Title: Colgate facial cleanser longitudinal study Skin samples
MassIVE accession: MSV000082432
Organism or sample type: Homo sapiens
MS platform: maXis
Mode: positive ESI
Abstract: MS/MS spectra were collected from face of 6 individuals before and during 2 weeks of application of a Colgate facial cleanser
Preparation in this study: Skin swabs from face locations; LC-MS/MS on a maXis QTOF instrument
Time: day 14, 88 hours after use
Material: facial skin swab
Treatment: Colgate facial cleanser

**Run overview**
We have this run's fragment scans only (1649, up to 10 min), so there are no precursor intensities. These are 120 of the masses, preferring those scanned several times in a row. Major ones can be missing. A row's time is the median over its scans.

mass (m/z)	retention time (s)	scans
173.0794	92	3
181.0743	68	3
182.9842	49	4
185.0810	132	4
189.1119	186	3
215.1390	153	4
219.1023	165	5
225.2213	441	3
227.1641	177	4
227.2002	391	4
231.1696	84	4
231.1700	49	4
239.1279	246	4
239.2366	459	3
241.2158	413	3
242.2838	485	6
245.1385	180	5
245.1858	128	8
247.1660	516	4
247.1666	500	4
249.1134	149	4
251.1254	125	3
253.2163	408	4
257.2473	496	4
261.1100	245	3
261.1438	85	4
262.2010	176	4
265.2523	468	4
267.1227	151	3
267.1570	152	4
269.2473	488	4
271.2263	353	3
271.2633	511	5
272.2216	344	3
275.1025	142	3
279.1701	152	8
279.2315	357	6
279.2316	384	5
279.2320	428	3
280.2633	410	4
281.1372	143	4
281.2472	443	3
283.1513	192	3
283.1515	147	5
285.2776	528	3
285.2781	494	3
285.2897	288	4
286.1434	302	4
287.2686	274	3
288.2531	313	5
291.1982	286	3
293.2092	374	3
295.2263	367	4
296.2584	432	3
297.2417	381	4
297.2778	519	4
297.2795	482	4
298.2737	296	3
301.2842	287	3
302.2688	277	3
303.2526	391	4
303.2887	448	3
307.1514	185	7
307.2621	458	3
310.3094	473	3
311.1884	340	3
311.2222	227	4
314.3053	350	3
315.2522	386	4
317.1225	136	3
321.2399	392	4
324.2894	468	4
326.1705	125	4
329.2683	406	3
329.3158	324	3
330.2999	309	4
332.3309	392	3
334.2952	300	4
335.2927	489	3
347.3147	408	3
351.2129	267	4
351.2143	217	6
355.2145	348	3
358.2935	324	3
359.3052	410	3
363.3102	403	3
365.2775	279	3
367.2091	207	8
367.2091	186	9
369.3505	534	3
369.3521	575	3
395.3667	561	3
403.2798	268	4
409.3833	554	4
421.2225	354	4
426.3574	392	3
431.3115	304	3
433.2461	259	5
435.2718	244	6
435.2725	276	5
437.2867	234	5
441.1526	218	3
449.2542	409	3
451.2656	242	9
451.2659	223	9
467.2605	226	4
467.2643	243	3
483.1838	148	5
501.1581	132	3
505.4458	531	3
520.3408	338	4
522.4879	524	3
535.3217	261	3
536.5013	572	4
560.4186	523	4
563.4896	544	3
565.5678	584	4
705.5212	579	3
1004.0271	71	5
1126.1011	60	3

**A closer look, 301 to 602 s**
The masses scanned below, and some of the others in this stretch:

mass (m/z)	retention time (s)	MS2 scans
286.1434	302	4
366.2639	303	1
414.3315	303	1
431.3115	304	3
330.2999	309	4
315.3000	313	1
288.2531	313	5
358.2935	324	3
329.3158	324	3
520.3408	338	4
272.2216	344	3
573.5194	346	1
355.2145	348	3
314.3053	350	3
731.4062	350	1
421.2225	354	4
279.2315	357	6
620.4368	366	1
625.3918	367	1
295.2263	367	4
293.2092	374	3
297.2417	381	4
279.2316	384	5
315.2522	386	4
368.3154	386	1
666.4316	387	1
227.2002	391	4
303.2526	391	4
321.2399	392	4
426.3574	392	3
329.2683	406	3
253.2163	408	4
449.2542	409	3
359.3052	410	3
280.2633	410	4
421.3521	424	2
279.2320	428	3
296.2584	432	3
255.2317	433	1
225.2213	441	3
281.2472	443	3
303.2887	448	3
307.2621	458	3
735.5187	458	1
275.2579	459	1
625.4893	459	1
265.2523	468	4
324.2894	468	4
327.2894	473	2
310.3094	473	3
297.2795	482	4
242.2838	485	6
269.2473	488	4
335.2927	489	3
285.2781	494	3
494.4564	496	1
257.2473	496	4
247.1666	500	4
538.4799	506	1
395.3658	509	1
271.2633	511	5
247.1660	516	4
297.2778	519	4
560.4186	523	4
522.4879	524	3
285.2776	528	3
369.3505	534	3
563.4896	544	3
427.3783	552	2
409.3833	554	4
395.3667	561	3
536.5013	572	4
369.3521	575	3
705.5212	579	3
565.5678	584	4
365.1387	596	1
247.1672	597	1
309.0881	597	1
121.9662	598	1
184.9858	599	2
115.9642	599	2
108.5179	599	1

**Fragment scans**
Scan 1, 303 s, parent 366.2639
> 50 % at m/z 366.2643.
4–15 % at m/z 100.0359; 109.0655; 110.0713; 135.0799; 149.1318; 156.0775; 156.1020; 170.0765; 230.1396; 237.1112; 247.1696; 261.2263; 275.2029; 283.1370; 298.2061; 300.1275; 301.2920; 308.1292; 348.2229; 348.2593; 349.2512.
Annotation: Tentative composition C21H36NO4+.

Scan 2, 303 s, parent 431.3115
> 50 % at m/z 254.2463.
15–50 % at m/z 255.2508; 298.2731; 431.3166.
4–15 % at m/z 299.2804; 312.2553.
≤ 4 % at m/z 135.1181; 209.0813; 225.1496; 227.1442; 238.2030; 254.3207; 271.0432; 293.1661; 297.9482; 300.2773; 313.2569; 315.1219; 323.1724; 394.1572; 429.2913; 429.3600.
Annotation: [M+H]+ of C22H42N2O6; a weak lead is CCCCCCCCCCCCCC(=O)N(CCO)CCN(CC(=O)O)CC(=O)O or something close to it. (p = 0.62). Class: Carboxylic acids and derivatives.
Fragment ions:
254.2463 C16H32NO+
298.2731 C18H36NO2+

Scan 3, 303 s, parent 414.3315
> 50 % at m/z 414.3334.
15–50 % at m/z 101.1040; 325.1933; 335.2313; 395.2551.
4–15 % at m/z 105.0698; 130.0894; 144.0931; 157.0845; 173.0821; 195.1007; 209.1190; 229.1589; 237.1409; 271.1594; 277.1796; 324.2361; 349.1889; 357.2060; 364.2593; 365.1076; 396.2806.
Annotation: Composition C22H44N3O4+; not identified further. Another ion of the same compound would help confirm this. Some main peaks are unassigned, so the spectrum may be mixed.

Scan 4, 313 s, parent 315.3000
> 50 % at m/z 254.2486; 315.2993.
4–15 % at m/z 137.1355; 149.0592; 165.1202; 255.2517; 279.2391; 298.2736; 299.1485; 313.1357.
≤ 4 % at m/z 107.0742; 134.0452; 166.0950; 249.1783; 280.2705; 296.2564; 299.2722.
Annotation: Composition C18H39N2O2+; not identified further. Another ion of the same compound would help confirm this. (p = 0.91).
Fragment ions:
254.2486 C16H32NO+ loss of C2H7NO
298.2736 C18H36NO2+ loss of NH3
315.2993 C18H39N2O2+ (precursor)

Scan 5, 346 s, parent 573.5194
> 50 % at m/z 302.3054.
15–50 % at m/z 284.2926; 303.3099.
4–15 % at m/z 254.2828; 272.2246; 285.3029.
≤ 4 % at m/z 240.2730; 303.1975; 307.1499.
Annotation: Ranked ion formulas (unconfirmed): C33H69N2O5+, score 0.11.

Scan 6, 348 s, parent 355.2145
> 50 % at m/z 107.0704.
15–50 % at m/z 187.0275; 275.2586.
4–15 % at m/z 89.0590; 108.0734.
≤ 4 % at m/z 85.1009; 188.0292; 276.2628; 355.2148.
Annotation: [M+H]+ of C16H34O6S; probably 2-(2-dodecoxyethoxy)ethyl hydrogen sulfate, CCCCCCCCCCCCOCCOCCOS(=O)(=O)O or a near isomer. (p = 0.76). Class: Organic sulfuric acids and derivatives.
Fragment ions:
89.0590 C4H9O2+
107.0704 C4H11O3+
187.0275 C4H11O6S+
275.2586 C16H35O3+ loss of SO3
355.2148 C16H35O6S+ (precursor)

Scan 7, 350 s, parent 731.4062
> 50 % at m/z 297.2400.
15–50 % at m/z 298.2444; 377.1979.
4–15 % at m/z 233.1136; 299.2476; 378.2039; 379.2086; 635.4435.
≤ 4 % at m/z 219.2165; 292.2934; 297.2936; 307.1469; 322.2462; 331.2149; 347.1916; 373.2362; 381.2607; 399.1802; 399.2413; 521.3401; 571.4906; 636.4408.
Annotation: Elutes with scan 6, and the two masses fit one molecule, C16H34O6S, as [M+H]+ there and [2M+Na]+ here. So this ion is probably C32H68NaO12S2+.

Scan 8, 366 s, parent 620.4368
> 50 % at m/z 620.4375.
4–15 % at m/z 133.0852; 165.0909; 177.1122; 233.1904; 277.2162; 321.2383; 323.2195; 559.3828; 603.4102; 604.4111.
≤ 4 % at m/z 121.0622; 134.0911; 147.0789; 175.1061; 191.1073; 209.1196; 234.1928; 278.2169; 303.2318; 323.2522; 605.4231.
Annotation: Tentatively Igepal CA, CC(C)(C)CC(C)(C)c1ccc(OCCOCCOCCOCCOCCOCCOCCOCCOCCO)cc1 (C32H58O10, [M+NH4]+). (p = 0.55). Class: Benzene and substituted derivatives.
Fragment ions:
133.0852 C6H13O3+
165.0909 C10H13O2+
177.1122 C8H17O4+
191.1073 C12H15O2+
233.1904 C16H25O+
277.2162 C18H29O2+
303.2318 C20H31O2+
323.2195 C19H31O4+
559.3828 C30H55O9+ loss of C2H7NO
603.4102 C32H59O10+ loss of NH3
620.4375 C32H62NO10+ (precursor)
Chance of each structure for C32H58O10 [M+NH4]+:
Igepal CA, CC(C)(C)CC(C)(C)c1ccc(OCCOCCOCCOCCOCCOCCOCCOCCOCCO)cc1 (55%)
CCCCCCCCc1ccc(OCCOCCOCCOCCOCCOCCOCCOCCOCCO)cc1 (13%)
other (32%)

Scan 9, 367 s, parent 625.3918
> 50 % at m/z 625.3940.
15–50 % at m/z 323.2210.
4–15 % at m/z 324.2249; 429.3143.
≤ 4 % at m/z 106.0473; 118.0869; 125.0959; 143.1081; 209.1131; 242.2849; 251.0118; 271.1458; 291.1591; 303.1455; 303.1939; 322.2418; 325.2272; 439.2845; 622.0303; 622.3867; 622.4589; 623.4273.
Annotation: Comes out with scan 8, and together they fit one molecule, C32H58O10, as [M+NH4]+ there and [M+Na]+ here. Tentatively Igepal CA, CC(C)(C)CC(C)(C)c1ccc(OCCOCCOCCOCCOCCOCCOCCOCCOCCO)cc1 (C32H58O10, [M+Na]+). (p = 0.54). Class: Benzene and substituted derivatives. Another ion of the same compound would help confirm this.
Fragment ions:
125.0959 C8H13O+
209.1131 C10H18NaO3+
291.1591 C17H23O4+
303.1455 C14H23O7+
625.3940 C32H58NaO10+ (precursor)

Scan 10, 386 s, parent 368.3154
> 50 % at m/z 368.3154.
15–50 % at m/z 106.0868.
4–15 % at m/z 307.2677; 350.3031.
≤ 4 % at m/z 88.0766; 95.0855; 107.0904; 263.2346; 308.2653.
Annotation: Composition C22H42NO3+; not identified further. (p = 1.00). Class: Fatty Acyls.
Fragment ions:
88.0766 C4H10NO+
106.0868 C4H12NO2+
350.3031 C22H40NO2+ loss of H2O
368.3154 C22H42NO3+ (precursor)

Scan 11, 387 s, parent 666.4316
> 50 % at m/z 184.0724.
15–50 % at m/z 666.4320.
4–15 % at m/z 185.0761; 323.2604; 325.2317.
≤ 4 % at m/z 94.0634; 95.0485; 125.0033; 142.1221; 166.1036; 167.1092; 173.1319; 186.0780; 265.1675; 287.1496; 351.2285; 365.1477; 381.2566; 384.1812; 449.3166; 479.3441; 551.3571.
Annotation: Composition C33H65NO10P+; not identified further. (p = 0.96). Class: Glycerophospholipids.
Fragment ions:
184.0724 C5H15NO4P+
666.4320 C33H65NO10P+ (precursor)

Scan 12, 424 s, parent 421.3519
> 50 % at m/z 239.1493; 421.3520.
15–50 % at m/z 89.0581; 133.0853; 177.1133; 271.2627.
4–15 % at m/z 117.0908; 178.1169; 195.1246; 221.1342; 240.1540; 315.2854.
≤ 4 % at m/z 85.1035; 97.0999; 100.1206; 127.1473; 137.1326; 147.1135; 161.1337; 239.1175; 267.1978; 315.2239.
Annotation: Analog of Laureth-5 (CCCCCCCCCCCCOCCOCCOCCOCCOCCO); mass difference +14.0157, +CH2. Likely C23H48O6, observed as [M+H]+. The formula is firmer than the structure.
Fragment ions:
97.0999 C7H13+
117.0908 C6H13O2+
127.1473 C9H19+
239.1493 C10H23O6+
421.3520 C23H49O6+ (precursor)

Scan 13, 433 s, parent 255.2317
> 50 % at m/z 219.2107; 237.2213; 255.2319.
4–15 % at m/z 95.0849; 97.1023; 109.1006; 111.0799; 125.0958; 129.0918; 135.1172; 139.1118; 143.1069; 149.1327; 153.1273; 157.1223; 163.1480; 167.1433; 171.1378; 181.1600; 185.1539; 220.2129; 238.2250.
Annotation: C16H30O2, [M+H]+: FA 16:1 or an isomer (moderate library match). Belongs to fatty acid.
Fragment ions:
95.0849 C7H11+
97.1023 C7H13+
109.1006 C8H13+
111.0799 C7H11O+
125.0958 C8H13O+
129.0918 C7H13O2+
135.1172 C10H15+
139.1118 C9H15O+
143.1069 C8H15O2+
153.1273 C10H17O+
157.1223 C9H17O2+ loss of C7H14
167.1433 C11H19O+ loss of C5H12O
171.1378 C10H19O2+ loss of C6H12
181.1600 C12H21O+ loss of C4H10O
185.1539 C11H21O2+ loss of C5H10
219.2107 C16H27+ loss of 2 H2O
237.2213 C16H29O+ loss of H2O
255.2319 C16H31O2+ (precursor)

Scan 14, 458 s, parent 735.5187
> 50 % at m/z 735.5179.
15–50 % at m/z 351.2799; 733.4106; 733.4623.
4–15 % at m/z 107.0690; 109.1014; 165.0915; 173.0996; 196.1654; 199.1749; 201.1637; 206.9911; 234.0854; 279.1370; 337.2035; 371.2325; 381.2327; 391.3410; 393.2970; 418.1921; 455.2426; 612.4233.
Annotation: Tentative composition C37H76NaO12+. Another ion of the same compound would help confirm this.

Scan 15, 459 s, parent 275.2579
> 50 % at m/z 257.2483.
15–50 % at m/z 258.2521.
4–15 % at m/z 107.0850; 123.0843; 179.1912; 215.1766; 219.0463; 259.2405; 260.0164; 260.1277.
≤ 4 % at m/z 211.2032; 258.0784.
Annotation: Tentative composition C16H35O3+. A better scan would help confirm this. (p = 0.71).
Fragment ions:
107.0850 C8H11+
257.2483 C16H33O2+ loss of H2O

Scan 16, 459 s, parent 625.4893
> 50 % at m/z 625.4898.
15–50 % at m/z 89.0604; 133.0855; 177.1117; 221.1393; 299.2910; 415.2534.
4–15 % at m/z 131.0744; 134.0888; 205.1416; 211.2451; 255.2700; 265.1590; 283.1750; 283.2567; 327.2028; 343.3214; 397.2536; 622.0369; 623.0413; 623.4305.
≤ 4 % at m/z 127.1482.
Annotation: [M+H]+ of C33H68O10; a weak lead is CCCCCCCCCCCCCCCOCCOCCOCCOCCOCCOCCOCCOCCOCCO or something close to it. (p = 0.50). Class: Organooxygen compounds.
Fragment ions:
89.0604 C4H9O2+
127.1482 C9H19+
133.0855 C6H13O3+
177.1117 C8H17O4+
221.1393 C10H21O5+
255.2700 C17H35O+
265.1590 C19H21O+
283.1750 C12H27O7+
327.2028 C14H31O8+
343.3214 C21H43O3+
415.2534 C18H39O10+
625.4898 C33H69O10+ (precursor)
Chance of each structure for C33H68O10 [M+H]+:
CCCCCCCCCCCCCCCOCCOCCOCCOCCOCCOCCOCCOCCOCCO (34%)
other (66%)

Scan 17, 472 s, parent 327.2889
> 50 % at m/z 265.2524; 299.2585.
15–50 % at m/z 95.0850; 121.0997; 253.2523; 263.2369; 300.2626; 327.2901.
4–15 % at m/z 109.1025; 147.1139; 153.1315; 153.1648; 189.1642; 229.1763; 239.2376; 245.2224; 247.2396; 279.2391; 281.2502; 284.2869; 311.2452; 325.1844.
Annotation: Composition C20H39O3+; not identified further. (p = 0.93).
Fragment ions:
95.0850 C7H11+
153.1648 C11H21+
239.2376 C16H31O+ loss of C4H8O2
253.2523 C17H33O+ loss of C3H6O2
263.2369 C18H31O+
265.2524 C18H33O+ loss of C2H6O2
299.2585 C18H35O3+ loss of C2H4
327.2901 C20H39O3+ (precursor)
Chance of each structure for C20H38O3 [M+H]+:
ethyl 8-(3-octyloxiran-2-yl)octanoate, CCCCCCCCC1OC1CCCCCCCC(=O)OCC (7%)
ethyl 3-oxooctadecanoate, CCCCCCCCCCCCCCCC(=O)CC(=O)OCC (4%)
ethyl 8-oxooctadecanoate, CCCCCCCCCCC(=O)CCCCCCC(=O)OCC (4%)
other (85%)

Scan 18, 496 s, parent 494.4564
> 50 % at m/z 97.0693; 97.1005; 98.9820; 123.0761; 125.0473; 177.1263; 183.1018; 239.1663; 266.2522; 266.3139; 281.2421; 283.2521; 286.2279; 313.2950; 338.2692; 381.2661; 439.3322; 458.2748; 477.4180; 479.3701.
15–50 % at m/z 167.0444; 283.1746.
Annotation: Tentative composition C31H60NO3+. A better scan would help confirm this. Some main peaks are unassigned, so the spectrum may be mixed.

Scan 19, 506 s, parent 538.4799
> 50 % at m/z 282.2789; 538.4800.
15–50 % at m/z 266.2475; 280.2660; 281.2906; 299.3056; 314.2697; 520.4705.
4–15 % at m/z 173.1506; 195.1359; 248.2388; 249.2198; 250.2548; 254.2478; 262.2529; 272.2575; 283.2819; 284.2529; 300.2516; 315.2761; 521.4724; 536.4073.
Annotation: Composition C33H64NO4+; not identified further. (p = 0.99).
Fragment ions:
248.2388 C17H30N+
249.2198 C17H29O+
250.2548 C17H32N+
254.2478 C16H32NO+
262.2529 C18H32N+
266.2475 C17H32NO+
272.2575 C16H34NO2+
282.2789 C18H36NO+
300.2516 C17H34NO3+
314.2697 C18H36NO3+
520.4705 C33H62NO3+ loss of H2O
538.4800 C33H64NO4+ (precursor)

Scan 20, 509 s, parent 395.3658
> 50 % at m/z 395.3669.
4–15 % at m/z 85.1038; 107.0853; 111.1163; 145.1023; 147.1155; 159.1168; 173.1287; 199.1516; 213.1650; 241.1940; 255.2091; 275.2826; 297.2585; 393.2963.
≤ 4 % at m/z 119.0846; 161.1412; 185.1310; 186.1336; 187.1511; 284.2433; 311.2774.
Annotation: Composition C29H47+; not identified further. (p = 0.92).
Fragment ions:
107.0853 C8H11+
111.1163 C8H15+
119.0846 C9H11+
145.1023 C11H13+
147.1155 C11H15+
159.1168 C12H15+
185.1310 C14H17+
213.1650 C16H21+
241.1940 C18H25+
255.2091 C19H27+
297.2585 C22H33+ loss of C7H14
395.3669 C29H47+ (precursor)

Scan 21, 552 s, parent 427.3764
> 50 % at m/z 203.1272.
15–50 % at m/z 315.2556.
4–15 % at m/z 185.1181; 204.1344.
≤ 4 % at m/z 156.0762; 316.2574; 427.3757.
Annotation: Composition C26H51O4+; not identified further. (p = 0.97). Class: Fatty Acyls.
Fragment ions:
185.1181 C10H17O3+
203.1272 C10H19O4+
427.3757 C26H51O4+ (precursor)

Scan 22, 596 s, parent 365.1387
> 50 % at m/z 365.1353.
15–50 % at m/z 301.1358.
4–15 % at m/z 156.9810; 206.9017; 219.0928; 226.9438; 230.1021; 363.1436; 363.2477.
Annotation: Tentative composition C20H22NaO5+. Another ion of the same compound would help confirm this.

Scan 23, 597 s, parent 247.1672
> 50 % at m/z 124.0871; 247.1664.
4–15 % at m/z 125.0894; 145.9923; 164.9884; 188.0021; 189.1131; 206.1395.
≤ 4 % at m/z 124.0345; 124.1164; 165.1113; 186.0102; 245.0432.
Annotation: Composition C12H19N6+; not identified further. A better scan would help confirm this. (p = 0.97).
Fragment ions:
124.0871 C6H10N3+
189.1131 C10H13N4+ loss of C2H6N2
206.1395 C10H16N5+ loss of C2H3N
247.1664 C12H19N6+ (precursor)

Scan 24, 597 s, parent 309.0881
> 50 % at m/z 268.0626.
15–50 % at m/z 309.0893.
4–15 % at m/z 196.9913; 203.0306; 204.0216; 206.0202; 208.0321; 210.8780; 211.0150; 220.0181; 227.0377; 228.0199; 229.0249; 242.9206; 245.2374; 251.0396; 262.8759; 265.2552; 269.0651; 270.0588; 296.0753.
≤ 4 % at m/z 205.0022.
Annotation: Tentative composition C17H14ClN4+. A better scan would help confirm this. (p = 0.84).
Fragment ions:
227.0377 C13H8ClN2+ loss of C4H6N2
268.0626 C15H11ClN3+ loss of C2H3N
309.0893 C17H14ClN4+ (precursor)

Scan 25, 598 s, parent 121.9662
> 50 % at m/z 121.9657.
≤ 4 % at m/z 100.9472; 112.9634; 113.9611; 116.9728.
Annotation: Likely inorganic or metal-containing ion. A better scan would help confirm this. (p = 0.66)

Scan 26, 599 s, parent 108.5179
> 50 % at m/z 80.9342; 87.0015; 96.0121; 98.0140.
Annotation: Likely inorganic or metal-containing ion. A better scan would help confirm this. (p = 0.78)

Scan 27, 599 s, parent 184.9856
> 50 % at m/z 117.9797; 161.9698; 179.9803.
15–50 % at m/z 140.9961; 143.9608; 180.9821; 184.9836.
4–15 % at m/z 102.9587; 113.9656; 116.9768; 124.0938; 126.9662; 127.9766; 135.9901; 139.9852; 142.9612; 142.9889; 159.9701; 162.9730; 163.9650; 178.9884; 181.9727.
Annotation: Likely inorganic or metal-containing ion. (p = 0.80)

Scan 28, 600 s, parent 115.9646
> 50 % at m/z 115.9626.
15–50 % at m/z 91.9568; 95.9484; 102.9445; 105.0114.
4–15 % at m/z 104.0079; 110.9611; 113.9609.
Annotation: Likely inorganic or metal-containing ion. A better scan would help confirm this. (p = 0.73)

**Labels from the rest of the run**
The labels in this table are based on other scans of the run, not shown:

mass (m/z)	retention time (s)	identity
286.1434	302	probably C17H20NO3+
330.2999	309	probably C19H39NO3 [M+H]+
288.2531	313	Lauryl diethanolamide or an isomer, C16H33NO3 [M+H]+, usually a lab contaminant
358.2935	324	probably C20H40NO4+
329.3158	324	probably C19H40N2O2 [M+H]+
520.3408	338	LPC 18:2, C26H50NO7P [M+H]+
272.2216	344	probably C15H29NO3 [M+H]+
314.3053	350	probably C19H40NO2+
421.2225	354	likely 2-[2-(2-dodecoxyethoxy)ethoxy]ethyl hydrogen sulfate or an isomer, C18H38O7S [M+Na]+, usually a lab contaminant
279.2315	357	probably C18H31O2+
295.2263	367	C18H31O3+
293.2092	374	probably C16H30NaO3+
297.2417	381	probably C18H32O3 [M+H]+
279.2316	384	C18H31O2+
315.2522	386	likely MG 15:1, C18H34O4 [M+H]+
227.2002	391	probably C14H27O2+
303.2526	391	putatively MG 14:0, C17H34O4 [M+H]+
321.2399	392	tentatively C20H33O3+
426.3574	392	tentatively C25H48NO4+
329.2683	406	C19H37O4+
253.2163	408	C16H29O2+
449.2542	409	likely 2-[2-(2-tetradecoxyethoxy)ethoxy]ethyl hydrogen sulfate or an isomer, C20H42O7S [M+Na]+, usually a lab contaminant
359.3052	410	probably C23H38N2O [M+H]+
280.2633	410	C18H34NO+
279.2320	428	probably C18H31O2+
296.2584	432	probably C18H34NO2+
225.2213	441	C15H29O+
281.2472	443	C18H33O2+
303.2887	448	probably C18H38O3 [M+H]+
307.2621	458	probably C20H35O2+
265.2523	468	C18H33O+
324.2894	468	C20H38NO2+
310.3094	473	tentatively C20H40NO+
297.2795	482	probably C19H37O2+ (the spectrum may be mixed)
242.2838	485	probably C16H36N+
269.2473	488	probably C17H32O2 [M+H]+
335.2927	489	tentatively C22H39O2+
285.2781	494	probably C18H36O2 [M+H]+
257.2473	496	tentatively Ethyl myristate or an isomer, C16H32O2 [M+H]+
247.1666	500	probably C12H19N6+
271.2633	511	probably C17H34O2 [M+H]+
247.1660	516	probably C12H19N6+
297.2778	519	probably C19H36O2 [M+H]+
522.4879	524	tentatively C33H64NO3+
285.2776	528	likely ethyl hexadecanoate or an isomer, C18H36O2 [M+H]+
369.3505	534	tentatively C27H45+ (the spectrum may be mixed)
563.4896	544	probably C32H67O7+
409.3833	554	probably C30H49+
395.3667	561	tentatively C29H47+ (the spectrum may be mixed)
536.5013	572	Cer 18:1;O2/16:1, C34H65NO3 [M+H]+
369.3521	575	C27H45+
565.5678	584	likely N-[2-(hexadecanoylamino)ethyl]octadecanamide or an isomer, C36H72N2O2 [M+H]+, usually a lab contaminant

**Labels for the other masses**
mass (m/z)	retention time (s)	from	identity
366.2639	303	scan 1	tentatively C21H36NO4+
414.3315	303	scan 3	probably C22H44N3O4+ (the spectrum may be mixed)
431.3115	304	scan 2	tentatively CCCCCCCCCCCCCC(=O)N(CCO)CCN(CC(=O)O)CC(=O)O or an isomer, C22H42N2O6 [M+H]+, usually a lab contaminant
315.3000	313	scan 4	probably C18H39N2O2+
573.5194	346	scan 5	unknown
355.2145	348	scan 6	likely 2-(2-dodecoxyethoxy)ethyl hydrogen sulfate or an isomer, C16H34O6S [M+H]+, usually a lab contaminant
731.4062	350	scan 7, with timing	probably [2M+Na]+ of the molecule that gives 355.2145 (likely 2-(2-dodecoxyethoxy)ethyl hydrogen sulfate or an isomer), usually a lab contaminant
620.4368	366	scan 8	tentatively Igepal CA, C32H58O10 [M+NH4]+, usually a lab contaminant
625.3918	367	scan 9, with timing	probably [M+Na]+ of the molecule that gives 620.4368 (tentatively Igepal CA), usually a lab contaminant
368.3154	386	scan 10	C22H42NO3+
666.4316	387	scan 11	C33H65NO10P+
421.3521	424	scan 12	probably C23H48O6 [M+H]+, in a PEG-type series, so probably a contaminant
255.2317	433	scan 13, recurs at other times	tentatively FA 16:1 or an isomer, C16H30O2 [M+H]+ (perhaps background, or a peak's tail)
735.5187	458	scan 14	tentatively C37H76NaO12+
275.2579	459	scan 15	tentatively C16H35O3+
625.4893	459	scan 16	tentatively CCCCCCCCCCCCCCCOCCOCCOCCOCCOCCOCCOCCOCCOCCO or an isomer, C33H68O10 [M+H]+, usually a lab contaminant
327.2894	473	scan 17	C20H39O3+
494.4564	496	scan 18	tentatively C31H60NO3+ (the spectrum may be mixed)
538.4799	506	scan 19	C33H64NO4+
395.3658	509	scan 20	C29H47+
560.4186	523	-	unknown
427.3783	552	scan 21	C26H51O4+
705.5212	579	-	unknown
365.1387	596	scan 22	tentatively C20H22NaO5+
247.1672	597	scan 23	probably C12H19N6+
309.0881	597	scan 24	tentatively C17H14ClN4+
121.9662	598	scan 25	probably an inorganic or metal-containing ion
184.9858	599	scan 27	probably an inorganic or metal-containing ion
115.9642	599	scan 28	probably an inorganic or metal-containing ion
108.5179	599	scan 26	probably an inorganic or metal-containing ion

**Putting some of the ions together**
- At 348 s, 2 masses probably come from one molecule, likely 2-(2-dodecoxyethoxy)ethyl hydrogen sulfate or an isomer (C16H34O6S), usually a lab contaminant: 355.2145 [M+H]+ and 731.4062 [2M+Na]+.
- At 366 s, 2 masses probably come from one molecule, tentatively Igepal CA (C32H58O10), usually a lab contaminant: 620.4368 [M+NH4]+ and 625.3918 [M+Na]+.